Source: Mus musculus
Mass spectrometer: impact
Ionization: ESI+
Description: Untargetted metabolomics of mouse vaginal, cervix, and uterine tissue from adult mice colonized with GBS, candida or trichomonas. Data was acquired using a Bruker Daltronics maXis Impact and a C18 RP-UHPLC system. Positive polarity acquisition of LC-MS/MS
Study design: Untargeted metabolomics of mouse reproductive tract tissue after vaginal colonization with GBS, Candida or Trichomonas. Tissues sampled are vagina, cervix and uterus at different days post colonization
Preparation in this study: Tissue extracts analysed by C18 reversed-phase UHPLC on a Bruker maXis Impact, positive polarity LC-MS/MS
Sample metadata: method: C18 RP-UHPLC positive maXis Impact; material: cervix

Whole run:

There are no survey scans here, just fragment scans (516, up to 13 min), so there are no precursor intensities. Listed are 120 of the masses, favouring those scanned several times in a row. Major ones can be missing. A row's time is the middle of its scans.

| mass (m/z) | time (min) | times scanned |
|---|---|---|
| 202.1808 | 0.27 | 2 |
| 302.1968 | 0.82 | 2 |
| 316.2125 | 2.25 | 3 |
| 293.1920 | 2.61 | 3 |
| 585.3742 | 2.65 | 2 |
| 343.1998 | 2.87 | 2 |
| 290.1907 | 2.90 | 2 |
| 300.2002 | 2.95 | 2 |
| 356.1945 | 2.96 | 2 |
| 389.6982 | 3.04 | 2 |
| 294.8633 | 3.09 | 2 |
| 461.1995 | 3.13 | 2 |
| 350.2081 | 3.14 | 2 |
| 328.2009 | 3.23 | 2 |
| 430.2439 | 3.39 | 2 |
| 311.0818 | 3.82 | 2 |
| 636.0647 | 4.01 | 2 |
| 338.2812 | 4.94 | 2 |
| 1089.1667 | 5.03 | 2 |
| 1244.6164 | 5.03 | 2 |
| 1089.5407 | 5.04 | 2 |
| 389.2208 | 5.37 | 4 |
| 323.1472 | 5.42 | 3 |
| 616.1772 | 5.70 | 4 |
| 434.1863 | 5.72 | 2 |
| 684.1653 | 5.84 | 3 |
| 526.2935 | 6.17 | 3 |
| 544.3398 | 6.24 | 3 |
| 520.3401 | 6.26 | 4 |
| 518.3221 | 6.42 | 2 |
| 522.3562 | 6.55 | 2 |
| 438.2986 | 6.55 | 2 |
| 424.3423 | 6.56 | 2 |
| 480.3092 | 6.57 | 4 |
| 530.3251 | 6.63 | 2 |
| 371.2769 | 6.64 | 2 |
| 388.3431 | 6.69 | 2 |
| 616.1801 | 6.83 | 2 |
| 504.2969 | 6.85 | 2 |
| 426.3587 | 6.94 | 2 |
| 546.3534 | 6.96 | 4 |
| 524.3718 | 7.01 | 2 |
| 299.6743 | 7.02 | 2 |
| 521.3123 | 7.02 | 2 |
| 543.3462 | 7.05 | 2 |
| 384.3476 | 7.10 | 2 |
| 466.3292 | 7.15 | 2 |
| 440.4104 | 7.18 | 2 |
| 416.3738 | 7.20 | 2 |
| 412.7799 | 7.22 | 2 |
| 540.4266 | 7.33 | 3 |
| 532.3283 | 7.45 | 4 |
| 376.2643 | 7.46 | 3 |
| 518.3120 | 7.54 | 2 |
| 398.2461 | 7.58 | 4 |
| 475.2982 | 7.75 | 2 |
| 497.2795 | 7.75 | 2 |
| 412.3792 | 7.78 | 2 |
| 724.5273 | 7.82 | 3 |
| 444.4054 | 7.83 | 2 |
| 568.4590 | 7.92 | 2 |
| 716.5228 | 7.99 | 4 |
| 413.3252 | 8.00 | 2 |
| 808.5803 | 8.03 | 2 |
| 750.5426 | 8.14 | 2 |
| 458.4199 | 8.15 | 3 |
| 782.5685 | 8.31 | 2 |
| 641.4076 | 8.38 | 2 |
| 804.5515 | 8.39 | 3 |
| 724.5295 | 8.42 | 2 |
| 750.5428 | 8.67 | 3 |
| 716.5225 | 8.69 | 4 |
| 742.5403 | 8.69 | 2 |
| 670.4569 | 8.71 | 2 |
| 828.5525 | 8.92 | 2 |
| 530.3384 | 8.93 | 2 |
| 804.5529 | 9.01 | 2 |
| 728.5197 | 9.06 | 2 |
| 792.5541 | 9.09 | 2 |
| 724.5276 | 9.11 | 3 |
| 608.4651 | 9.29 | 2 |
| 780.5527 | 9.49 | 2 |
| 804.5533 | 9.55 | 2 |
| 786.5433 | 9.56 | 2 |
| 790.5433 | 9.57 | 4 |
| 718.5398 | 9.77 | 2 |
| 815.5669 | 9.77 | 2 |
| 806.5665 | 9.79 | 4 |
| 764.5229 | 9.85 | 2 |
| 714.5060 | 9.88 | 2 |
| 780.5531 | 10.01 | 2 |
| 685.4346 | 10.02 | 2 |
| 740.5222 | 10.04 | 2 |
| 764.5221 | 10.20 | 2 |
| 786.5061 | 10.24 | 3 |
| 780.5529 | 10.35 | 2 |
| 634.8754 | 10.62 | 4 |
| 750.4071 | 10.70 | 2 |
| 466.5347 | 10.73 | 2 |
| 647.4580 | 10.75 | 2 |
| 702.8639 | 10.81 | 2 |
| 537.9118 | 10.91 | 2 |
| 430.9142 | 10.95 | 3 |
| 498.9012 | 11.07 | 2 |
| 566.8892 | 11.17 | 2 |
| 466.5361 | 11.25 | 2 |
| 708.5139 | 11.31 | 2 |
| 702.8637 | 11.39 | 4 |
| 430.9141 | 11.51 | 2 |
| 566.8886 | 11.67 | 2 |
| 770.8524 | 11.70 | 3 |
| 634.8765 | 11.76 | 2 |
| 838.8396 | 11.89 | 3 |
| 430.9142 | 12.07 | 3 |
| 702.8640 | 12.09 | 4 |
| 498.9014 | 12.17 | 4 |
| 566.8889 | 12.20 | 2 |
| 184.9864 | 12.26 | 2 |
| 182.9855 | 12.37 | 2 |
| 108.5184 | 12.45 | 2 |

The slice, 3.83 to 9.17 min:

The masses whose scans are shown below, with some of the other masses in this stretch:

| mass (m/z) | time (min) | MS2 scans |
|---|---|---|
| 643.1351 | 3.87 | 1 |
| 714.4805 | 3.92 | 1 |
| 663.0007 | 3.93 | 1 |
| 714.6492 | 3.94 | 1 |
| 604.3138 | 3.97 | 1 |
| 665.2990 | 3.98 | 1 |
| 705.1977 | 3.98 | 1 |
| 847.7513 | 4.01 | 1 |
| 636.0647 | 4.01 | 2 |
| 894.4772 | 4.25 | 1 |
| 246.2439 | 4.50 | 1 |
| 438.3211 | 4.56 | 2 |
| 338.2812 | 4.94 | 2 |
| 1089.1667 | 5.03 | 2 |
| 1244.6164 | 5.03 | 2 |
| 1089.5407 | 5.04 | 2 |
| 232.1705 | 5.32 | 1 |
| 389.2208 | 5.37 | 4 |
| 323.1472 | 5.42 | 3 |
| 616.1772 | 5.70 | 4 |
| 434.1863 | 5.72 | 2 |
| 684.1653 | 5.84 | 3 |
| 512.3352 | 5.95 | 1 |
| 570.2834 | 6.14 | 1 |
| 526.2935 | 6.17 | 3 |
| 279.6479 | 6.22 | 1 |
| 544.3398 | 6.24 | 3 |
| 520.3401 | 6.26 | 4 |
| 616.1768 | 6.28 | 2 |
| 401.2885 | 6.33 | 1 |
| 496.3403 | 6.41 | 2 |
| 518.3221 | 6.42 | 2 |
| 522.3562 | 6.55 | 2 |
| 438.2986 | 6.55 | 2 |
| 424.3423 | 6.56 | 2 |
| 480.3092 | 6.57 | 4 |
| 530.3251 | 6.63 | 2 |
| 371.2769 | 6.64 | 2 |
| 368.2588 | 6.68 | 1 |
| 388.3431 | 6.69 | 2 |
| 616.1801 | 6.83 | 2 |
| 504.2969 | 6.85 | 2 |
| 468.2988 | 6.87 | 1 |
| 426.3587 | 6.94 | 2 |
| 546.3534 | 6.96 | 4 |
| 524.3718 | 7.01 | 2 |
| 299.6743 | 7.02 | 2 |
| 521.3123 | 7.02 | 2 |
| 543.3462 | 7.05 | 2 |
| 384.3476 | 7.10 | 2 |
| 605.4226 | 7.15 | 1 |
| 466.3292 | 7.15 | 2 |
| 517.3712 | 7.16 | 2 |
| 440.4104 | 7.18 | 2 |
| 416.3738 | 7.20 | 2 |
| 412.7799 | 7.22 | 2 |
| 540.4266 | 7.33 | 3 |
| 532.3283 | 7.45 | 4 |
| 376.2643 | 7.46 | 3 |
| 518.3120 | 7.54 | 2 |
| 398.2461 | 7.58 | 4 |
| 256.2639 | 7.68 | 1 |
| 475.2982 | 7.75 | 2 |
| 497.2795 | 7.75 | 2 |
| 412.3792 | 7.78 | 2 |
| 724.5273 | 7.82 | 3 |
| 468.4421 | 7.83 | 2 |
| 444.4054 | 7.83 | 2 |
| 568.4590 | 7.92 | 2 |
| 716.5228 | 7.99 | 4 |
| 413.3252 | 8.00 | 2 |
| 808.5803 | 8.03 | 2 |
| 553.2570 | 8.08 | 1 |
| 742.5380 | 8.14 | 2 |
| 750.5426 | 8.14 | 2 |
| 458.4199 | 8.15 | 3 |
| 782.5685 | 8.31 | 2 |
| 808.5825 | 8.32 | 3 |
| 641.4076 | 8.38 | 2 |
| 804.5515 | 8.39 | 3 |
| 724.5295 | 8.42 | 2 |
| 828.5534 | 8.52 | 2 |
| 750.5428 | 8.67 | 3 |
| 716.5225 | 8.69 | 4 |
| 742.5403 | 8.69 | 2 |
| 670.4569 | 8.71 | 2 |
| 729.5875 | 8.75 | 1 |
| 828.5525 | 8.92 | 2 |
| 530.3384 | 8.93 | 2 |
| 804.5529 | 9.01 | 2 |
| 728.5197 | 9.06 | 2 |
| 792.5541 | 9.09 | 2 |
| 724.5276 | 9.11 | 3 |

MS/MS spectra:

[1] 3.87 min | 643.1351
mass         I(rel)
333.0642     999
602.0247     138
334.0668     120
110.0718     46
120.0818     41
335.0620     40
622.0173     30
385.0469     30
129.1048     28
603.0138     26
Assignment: Ion formula probably C24H28N8NaO8S2+.
Fragment ions:
  120.0818: C8H10N+
  110.0718: C5H8N3+

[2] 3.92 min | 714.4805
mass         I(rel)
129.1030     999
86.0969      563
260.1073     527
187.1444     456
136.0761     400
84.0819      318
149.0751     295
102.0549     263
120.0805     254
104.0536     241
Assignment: Fragments with one fitting formula: 129.1030 C6H13N2O+, 102.0549 C4H8NO2+, 86.0969 C5H12N+, 84.0819 C5H10N+. No confident formula. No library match.

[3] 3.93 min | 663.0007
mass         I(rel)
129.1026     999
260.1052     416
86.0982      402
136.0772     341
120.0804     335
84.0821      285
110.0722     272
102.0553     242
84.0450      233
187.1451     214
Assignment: Fragments with one fitting formula: 136.0772 C8H10NO+, 102.0553 C4H8NO2+, 84.0450 C4H6NO+. No confident formula. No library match.

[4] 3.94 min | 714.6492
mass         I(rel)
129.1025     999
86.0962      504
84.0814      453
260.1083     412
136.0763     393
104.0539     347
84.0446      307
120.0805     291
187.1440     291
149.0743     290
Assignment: Fragments with one fitting formula: 86.0962 C5H12N+, 84.0814 C5H10N+, 84.0446 C4H6NO+. No confident formula. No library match.

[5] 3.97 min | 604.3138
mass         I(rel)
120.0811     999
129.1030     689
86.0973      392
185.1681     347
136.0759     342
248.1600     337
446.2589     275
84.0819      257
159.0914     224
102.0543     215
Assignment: Ion formula probably C33H42N5O6+.
Fragment ions:
  136.0759: C8H10NO+
  129.1030: C6H13N2O+
  120.0811: C8H10N+
  86.0973: C5H12N+
  84.0819: C5H10N+

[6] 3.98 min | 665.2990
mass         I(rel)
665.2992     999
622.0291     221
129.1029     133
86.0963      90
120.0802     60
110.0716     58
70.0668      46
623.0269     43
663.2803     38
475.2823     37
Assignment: Fragments with one fitting formula: 129.1029 C6H13N2O+, 110.0716 C5H8N3+, 86.0963 C5H12N+. No confident formula. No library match.

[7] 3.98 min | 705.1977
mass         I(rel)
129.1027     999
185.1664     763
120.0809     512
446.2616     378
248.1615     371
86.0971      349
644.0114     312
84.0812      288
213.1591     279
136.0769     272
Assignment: Fragments with one fitting formula: 136.0769 C8H10NO+, 120.0809 C8H10N+, 86.0971 C5H12N+, 84.0812 C5H10N+. No confident formula. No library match.

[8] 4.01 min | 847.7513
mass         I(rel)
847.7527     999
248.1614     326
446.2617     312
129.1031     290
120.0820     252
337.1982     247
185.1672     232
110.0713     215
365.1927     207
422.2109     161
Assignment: Fragments with one fitting formula: 129.1031 C6H13N2O+, 120.0820 C8H10N+, 110.0713 C5H8N3+. No confident formula. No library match.

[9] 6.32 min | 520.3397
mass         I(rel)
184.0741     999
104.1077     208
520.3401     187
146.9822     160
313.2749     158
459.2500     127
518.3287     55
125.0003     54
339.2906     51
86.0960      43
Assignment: Tentatively the lipid LPC 18:2 (C26H50NO7P, [M+H]+).
Fragment ions:
  520.3401: C26H51NO7P+ precursor
  339.2906: C21H39O3+
  313.2749: C19H37O3+
  184.0741: C5H15NO4P+
  125.0003: C2H6O4P+
  104.1077: C5H14NO+
  86.0960: C5H12N+

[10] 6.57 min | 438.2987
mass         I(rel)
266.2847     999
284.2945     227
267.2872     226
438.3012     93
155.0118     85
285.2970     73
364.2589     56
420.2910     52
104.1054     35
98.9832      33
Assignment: Tentatively the lipid LPE O-16:1 (C21H44NO6P, [M+H]+). This scan alone may not settle the call.
Fragment ions:
  438.3012: C21H45NO6P+ precursor
  420.2910: C21H43NO5P+
  266.2847: C18H36N+
  155.0118: C3H8O5P+

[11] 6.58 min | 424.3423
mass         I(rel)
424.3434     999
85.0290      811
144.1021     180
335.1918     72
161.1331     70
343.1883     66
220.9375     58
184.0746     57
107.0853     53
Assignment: Ion formula probably C25H46NO4+. Likely class: Fatty Acyls.
Fragment ions:
  424.3434: C25H46NO4+ precursor
  161.1331: C12H17+
  144.1021: C7H14NO2+
  107.0853: C8H11+
  85.0290: C4H5O2+

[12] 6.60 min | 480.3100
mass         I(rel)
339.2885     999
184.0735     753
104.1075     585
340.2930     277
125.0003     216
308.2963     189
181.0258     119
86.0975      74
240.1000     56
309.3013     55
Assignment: Composition C23H47NO7P+; not identified further.
Fragment ions:
  308.2963: C20H38NO+
  240.1000: C8H19NO5P+
  184.0735: C5H15NO4P+
  125.0003: C2H6O4P+
  104.1075: C5H14NO+
  86.0975: C5H12N+

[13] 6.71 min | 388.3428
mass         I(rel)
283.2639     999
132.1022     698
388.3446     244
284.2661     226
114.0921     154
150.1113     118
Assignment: Likely 2-[bis(2-hydroxyethyl)amino]ethyl hexadecanoate, CCCCCCCCCCCCCCCC(=O)OCCN(CCO)CCO or a close isomer (C22H45NO4, [M+H]+). Likely class: Fatty Acyls.
Fragment ions:
  388.3446: C22H46NO4+ precursor
  283.2639: C18H35O2+
  132.1022: C6H14NO2+
  114.0921: C6H12NO+

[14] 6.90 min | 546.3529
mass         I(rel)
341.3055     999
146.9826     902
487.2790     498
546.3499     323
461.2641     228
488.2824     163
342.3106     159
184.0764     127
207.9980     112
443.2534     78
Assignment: Likely the lipid LPC 18:0 (C26H54NO7P, [M+Na]+).
Fragment ions:
  546.3499: C26H54NNaO7P+ precursor
  461.2641: C21H43NaO7P+
  443.2534: C21H41NaO6P+
  341.3055: C21H41O3+
  184.0764: C12H10NO+
  146.9826: C2H5NaO4P+

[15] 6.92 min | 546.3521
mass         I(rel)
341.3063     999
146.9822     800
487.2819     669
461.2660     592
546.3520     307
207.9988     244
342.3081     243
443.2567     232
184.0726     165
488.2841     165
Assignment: Likely the lipid LPC 18:0 (C26H54NO7P, [M+Na]+).
Fragment ions:
  546.3520: C26H54NNaO7P+ precursor
  487.2819: C23H45NaO7P+
  461.2660: C21H43NaO7P+
  443.2567: C21H41NaO6P+
  341.3063: C21H41O3+
  207.9988: C3H8NNaO6P+
  146.9822: C2H5NaO4P+

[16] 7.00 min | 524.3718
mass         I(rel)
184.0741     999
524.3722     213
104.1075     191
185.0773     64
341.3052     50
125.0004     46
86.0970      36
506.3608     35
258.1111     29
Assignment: Appears at about the same time as scan 14, and the two masses fit one molecule, C26H54NO7P, as [M+Na]+ there and [M+H]+ here. lysophosphatidylcholine; LPC 18:0; C26H54NO7P; [M+H]+.
Fragment ions:
  524.3722: C26H55NO7P+ precursor
  341.3052: C21H41O3+
  184.0741: C5H15NO4P+
  125.0004: C2H6O4P+
  104.1075: C5H14NO+

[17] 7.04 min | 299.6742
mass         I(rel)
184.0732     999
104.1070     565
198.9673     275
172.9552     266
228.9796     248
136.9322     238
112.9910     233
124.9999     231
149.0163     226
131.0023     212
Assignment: No confident formula. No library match.

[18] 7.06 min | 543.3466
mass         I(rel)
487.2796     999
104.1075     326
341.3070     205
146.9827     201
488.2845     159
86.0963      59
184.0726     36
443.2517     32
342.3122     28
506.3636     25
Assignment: Fragments with one fitting formula: 104.1075 C5H14NO+, 86.0963 C5H12N+. No confident formula. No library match.

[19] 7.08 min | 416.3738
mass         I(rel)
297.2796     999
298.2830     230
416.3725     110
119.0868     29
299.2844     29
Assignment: Ion formula probably C24H50NO4+.
Fragment ions:
  416.3725: C24H50NO4+ precursor
  297.2796: C19H37O2+
Ranked candidates for C24H50NO4 [M]+:
  CCCCCCCCCCCCCCCCC(=O)OCC[N+](C)(CCO)CCO (in silico), p=0.11
  not listed, p=0.89

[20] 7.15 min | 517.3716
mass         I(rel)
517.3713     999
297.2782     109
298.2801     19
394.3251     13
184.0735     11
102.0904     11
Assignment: Ion formula probably C26H54NaO8+. Another ion of the same compound would help confirm this.

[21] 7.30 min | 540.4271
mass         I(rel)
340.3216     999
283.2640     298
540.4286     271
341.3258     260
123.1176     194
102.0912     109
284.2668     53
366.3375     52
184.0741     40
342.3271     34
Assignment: C31H58NO6+; most likely C31H57NO6 as [M+H]+. No structure assigned. Likely class: Fatty Acyls.
Fragment ions:
  540.4286: C31H58NO6+ precursor
  366.3375: C23H44NO2+
  340.3216: C21H42NO2+
  283.2640: C18H35O2+
  123.1176: C9H15+
  102.0912: C5H12NO+
Ranked candidates for C31H57NO6 [M+H]+:
  CCCCCCCCCCCCCCCC(=O)OCCN1C(C)(C)CC(OC(=O)CCC(=O)O)CC1(C)C (in silico), p=0.23
  not listed, p=0.77

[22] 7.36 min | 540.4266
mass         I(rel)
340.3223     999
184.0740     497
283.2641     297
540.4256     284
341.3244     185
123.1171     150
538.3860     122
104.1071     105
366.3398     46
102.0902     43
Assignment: Fragments with one fitting formula: 123.1171 C9H15+, 104.1071 C5H14NO+. No confident formula. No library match.

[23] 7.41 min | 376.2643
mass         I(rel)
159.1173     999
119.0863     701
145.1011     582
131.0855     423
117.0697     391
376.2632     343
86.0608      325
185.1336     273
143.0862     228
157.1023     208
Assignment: Ion formula probably C26H34NO+.
Fragment ions:
  376.2632: C26H34NO+ precursor
  185.1336: C14H17+
  159.1173: C12H15+
  157.1023: C12H13+
  145.1011: C11H13+
  143.0862: C11H11+
  131.0855: C10H11+
  119.0863: C9H11+
  117.0697: C9H9+
  86.0608: C4H8NO+

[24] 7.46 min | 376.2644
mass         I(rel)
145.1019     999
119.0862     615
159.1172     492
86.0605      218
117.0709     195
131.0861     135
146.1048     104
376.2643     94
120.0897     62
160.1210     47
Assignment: C26H34NO+; most likely C26H33NO as [M+H]+. No structure assigned.
Fragment ions:
  376.2643: C26H34NO+ precursor
  159.1172: C12H15+
  145.1019: C11H13+
  131.0861: C10H11+
  119.0862: C9H11+
  117.0709: C9H9+
  86.0605: C4H8NO+

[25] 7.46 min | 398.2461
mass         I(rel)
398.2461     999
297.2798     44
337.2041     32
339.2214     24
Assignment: Composition C26H33NNaO+; not identified further. Another ion of the same compound would help confirm this.

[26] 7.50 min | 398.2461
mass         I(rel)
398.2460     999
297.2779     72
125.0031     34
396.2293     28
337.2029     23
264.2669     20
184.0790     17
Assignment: Composition C26H33NNaO+; not identified further. Another ion of the same compound would help confirm this.

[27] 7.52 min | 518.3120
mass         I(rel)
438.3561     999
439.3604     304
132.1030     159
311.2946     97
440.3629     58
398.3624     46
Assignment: C24H49NNaO7S+; most likely C24H49NO7S as [M+Na]+. No structure assigned.
Fragment ions:
  438.3561: C24H49NNaO4+
  311.2946: C20H39O2+
  132.1030: C6H14NO2+
Ranked candidates for C24H49NO7S [M+Na]+:
  CCCCCCCCCCCCCCCCCC(=O)OCCN(CCO)CCOS(=O)(=O)O (in silico), p=0.21
  not listed, p=0.79

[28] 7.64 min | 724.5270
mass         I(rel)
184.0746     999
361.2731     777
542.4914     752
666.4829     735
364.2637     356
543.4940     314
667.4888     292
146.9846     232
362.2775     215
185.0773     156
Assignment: Composition C41H75NO7P+; not identified further.

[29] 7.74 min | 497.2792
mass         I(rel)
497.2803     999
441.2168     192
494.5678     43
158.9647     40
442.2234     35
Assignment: [M+H]+ of C24H40N4O5S; best candidate, uncertain: Cc1c(C)c(S(=O)(=O)NC(N)=NCCCC(N)C(=O)OC(C)(C)C)c(C)c2c1OC(C)(C)CC2. This scan alone may not settle the call.
Fragment ions:
  497.2803: C24H41N4O5S+ precursor
  441.2168: C20H33N4O5S+
Ranked candidates for C24H40N4O5S [M+H]+:
  Cc1c(C)c(S(=O)(=O)NC(N)=NCCCC(N)C(=O)OC(C)(C)C)c(C)c2c1OC(C)(C)CC2, p=0.53
  not listed, p=0.47

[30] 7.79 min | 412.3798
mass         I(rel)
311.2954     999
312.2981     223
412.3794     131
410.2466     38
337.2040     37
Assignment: Ion formula probably C25H50NO3+.
Fragment ions:
  412.3794: C25H50NO3+ precursor
  311.2954: C20H39O2+
Ranked candidates for C25H50NO3 [M]+:
  2-(4-methylmorpholin-4-ium-4-yl)ethyl octadecanoate, CCCCCCCCCCCCCCCCCC(=O)OCC[N+]1(C)CCOCC1, p=0.24
  not listed, p=0.76

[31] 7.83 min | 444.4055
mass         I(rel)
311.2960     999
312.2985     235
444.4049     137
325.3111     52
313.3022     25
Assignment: Ion formula probably C26H54NO4+.
Fragment ions:
  444.4049: C26H54NO4+ precursor
  325.3111: C21H41O2+
  311.2960: C20H39O2+
Ranked candidates for C26H54NO4 [M]+:
  CCCCCCCCCCCCCCCCCC(=O)OCC[N+](C)(C)CCOCCO (in silico), p=0.11
  not listed, p=0.89

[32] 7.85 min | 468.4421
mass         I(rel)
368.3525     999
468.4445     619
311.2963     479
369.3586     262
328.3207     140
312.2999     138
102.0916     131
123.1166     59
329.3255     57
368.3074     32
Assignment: [M+H]+ of C29H57NO3; a weak lead is CCCCCCCCCCCCCCCCCC(=O)OCCN1C(C)(C)CC(O)CC1(C)C or something close to it. Likely class: Fatty Acyls.
Fragment ions:
  468.4445: C29H58NO3+ precursor
  368.3525: C23H46NO2+
  311.2963: C20H39O2+
  123.1166: C9H15+
  102.0916: C5H12NO+

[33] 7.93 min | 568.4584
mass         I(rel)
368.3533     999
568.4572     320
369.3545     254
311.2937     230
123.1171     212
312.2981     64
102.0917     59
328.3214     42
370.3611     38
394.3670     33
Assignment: C33H62NO6+; most likely C33H61NO6 as [M+H]+. No structure assigned.
Fragment ions:
  568.4572: C33H62NO6+ precursor
  368.3533: C23H46NO2+
  328.3214: C20H42NO2+
  123.1171: C9H15+
  102.0917: C5H12NO+
Ranked candidates for C33H61NO6 [M+H]+:
  CCCCCCCCCCCCCCCCCC(=O)OCCN1C(C)(C)CC(OC(=O)CCC(=O)O)CC1(C)C (in silico), p=0.22
  not listed, p=0.78

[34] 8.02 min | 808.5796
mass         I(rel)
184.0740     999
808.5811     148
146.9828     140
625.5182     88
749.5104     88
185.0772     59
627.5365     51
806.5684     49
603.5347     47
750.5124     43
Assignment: Likely the lipid PC 38:6 (C46H80NO8P, [M+H]+). What was isolated is the M+2 isotope of that ion.

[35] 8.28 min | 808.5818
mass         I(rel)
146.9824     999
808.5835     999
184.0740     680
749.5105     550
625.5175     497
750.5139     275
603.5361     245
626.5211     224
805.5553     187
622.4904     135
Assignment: Precursor loses C3H9N to 749.5105. No confident formula. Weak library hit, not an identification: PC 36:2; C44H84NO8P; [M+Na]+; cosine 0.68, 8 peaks.

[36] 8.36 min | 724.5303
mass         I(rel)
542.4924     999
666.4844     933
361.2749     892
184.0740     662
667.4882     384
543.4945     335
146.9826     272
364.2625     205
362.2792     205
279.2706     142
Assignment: Composition C41H75NO7P+; not identified further.

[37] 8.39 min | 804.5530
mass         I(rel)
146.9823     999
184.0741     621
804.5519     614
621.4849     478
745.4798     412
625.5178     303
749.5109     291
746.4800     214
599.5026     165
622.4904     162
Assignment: Tentatively the lipid PC 36:4 (C44H80NO8P, [M+Na]+).
Fragment ions:
  804.5519: C44H80NNaO8P+ precursor
  749.5109: C41H75NaO8P+
  746.4800: C40H70NNaO8P+
  745.4798: C41H71NaO8P+
  599.5026: C37H68NaO4+
  146.9823: C2H5NaO4P+

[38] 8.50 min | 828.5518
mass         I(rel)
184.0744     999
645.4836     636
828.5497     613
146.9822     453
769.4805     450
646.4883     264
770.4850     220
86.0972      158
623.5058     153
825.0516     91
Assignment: Precursor loses C3H9N to 769.4805. Fragments with one fitting formula: 86.0972 C5H12N+. No confident formula. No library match.

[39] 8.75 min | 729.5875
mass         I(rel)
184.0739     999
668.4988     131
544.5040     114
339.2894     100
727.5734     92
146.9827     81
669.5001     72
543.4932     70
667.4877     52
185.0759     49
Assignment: Tentatively the lipid SM 36:2;O2 (C41H81N2O6P, [M+H]+).
Fragment ions:
  544.5040: C40H64+•
  543.4932: C33H68O3P+
  339.2894: C21H39O3+
  184.0739: C5H15NO4P+

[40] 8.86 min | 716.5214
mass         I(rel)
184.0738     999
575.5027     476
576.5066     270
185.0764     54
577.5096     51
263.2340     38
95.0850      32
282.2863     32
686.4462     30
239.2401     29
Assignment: Composition C39H75NO8P+; not identified further. Likely class: Glycerophospholipids. This scan alone may not settle the call.
Fragment ions:
  184.0738: C5H15NO4P+

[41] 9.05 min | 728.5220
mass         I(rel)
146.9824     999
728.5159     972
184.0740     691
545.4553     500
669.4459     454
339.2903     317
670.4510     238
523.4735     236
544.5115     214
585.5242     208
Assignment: No confident formula. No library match. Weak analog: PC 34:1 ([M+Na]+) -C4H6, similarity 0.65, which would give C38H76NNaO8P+.

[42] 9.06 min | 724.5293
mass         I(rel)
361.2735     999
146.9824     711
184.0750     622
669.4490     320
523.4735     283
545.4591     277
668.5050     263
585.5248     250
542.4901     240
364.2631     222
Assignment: Ion formula probably C41H75NO7P+.

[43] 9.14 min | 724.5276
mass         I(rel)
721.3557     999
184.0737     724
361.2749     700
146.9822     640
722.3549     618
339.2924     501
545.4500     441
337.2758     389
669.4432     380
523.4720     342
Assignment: Ion formula probably C41H75NO7P+.

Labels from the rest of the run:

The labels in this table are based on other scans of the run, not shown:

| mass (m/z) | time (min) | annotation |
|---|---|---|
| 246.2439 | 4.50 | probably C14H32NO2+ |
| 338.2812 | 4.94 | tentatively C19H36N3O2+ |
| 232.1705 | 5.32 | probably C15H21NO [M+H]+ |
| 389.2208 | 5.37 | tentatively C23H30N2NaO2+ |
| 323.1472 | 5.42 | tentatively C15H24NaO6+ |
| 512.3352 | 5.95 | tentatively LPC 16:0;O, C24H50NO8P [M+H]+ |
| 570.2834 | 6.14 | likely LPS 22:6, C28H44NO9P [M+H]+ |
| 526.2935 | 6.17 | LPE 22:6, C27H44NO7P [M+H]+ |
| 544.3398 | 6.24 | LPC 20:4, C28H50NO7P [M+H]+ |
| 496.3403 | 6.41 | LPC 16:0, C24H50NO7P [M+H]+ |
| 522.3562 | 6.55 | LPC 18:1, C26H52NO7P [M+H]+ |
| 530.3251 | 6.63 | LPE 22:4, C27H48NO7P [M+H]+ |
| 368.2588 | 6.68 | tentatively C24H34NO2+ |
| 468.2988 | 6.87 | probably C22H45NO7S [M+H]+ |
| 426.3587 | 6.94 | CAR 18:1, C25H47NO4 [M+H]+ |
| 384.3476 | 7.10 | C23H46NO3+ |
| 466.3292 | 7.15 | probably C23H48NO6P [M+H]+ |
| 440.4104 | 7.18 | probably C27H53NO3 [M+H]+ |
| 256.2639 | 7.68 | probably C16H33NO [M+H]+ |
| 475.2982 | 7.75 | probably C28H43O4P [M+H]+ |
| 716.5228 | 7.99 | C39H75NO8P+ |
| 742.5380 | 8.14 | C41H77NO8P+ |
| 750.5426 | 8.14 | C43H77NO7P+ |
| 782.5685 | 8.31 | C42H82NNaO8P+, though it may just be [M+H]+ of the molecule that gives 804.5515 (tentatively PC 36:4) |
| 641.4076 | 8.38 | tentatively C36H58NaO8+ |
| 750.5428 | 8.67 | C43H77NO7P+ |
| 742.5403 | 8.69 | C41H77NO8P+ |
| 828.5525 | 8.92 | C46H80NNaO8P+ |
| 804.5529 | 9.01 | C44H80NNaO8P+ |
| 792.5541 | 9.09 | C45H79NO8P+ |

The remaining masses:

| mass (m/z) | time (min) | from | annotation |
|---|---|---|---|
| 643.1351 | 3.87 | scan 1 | tentatively C24H28N8NaO8S2+ |
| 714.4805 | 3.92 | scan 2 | unlabelled |
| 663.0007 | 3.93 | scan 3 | unlabelled |
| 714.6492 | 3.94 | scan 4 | unlabelled |
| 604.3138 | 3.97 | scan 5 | tentatively C33H42N5O6+ |
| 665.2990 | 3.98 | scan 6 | unlabelled |
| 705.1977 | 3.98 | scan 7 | unlabelled |
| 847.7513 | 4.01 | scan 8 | unlabelled |
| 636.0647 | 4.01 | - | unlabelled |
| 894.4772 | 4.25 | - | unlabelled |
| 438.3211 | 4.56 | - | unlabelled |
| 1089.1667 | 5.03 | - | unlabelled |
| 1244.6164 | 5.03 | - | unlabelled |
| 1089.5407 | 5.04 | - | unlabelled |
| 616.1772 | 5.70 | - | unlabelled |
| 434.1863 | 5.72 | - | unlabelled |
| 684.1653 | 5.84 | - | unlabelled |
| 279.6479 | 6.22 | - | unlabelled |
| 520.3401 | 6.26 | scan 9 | tentatively LPC 18:2, C26H50NO7P [M+H]+ |
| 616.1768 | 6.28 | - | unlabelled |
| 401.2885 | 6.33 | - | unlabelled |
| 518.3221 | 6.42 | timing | probably [M+Na]+ of the molecule that gives 496.3403 (LPC 16:0) |
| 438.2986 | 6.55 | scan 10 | tentatively LPE O-16:1, C21H44NO6P [M+H]+ |
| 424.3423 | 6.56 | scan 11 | tentatively C25H46NO4+ |
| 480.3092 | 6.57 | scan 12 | C23H47NO7P+ |
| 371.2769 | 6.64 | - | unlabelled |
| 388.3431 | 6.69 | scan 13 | likely 2-[bis(2-hydroxyethyl)amino]ethyl hexadecanoate or an isomer, C22H45NO4 [M+H]+, usually a lab contaminant |
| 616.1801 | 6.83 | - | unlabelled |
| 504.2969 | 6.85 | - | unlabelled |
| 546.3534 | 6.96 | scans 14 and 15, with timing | probably [M+Na]+ of the molecule that gives 524.3718 (LPC 18:0) |
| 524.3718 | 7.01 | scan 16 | LPC 18:0, C26H54NO7P [M+H]+ |
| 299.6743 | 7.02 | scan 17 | unlabelled |
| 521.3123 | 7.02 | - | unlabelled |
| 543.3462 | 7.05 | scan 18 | unlabelled |
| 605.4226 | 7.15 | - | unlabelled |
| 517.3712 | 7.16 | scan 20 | tentatively C26H54NaO8+ |
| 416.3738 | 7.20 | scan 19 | tentatively C24H50NO4+ |
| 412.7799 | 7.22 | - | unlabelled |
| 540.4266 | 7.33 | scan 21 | probably C31H57NO6 [M+H]+ |
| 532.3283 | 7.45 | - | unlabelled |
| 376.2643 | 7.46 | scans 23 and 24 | probably C26H33NO [M+H]+ |
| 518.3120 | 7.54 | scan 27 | probably C24H49NO7S [M+Na]+ |
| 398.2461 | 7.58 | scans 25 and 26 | probably C26H33NNaO+ |
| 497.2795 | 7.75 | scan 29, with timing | tentatively Cc1c(C)c(S(=O)(=O)NC(N)=NCCCC(N)C(=O)OC(C)(C)C)c(C)c2c1OC(C)(C)CC2, C24H40N4O5S [M+H]+, though it may just be [M+Na]+ of the molecule that gives 475.2982 (C28H43O4P) |
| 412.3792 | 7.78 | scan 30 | tentatively C25H50NO3+ |
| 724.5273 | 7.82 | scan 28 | probably C41H75NO7P+ |
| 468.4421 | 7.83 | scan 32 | tentatively CCCCCCCCCCCCCCCCCC(=O)OCCN1C(C)(C)CC(O)CC1(C)C or an isomer, C29H57NO3 [M+H]+, usually a lab contaminant |
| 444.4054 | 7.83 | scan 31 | tentatively C26H54NO4+ |
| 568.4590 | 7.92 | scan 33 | probably C33H61NO6 [M+H]+ |
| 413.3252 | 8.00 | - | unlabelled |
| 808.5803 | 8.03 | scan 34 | perhaps an isotope peak of C46H81NO8P+ |
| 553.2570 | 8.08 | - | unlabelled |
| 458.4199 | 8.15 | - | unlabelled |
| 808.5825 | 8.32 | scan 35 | unlabelled |
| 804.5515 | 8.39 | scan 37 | tentatively PC 36:4, C44H80NO8P [M+Na]+ |
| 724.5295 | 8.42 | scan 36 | probably C41H75NO7P+ |
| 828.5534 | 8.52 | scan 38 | unlabelled |
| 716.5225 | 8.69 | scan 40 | probably C39H75NO8P+ |
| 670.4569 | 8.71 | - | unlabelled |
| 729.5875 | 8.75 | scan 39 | tentatively SM 36:2;O2, C41H81N2O6P [M+H]+ |
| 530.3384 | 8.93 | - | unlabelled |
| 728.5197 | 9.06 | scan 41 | unlabelled |
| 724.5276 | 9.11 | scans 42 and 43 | tentatively C41H75NO7P+ |

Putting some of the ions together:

- At 6.41 min, 2 masses probably come from one molecule, LPC 16:0 (C24H50NO7P): 496.3403 [M+H]+ and 518.3221 [M+Na]+.
- At 7.01 min, 2 masses probably come from one molecule, LPC 18:0 (C26H54NO7P): 524.3718 [M+H]+ and 546.3534 [M+Na]+.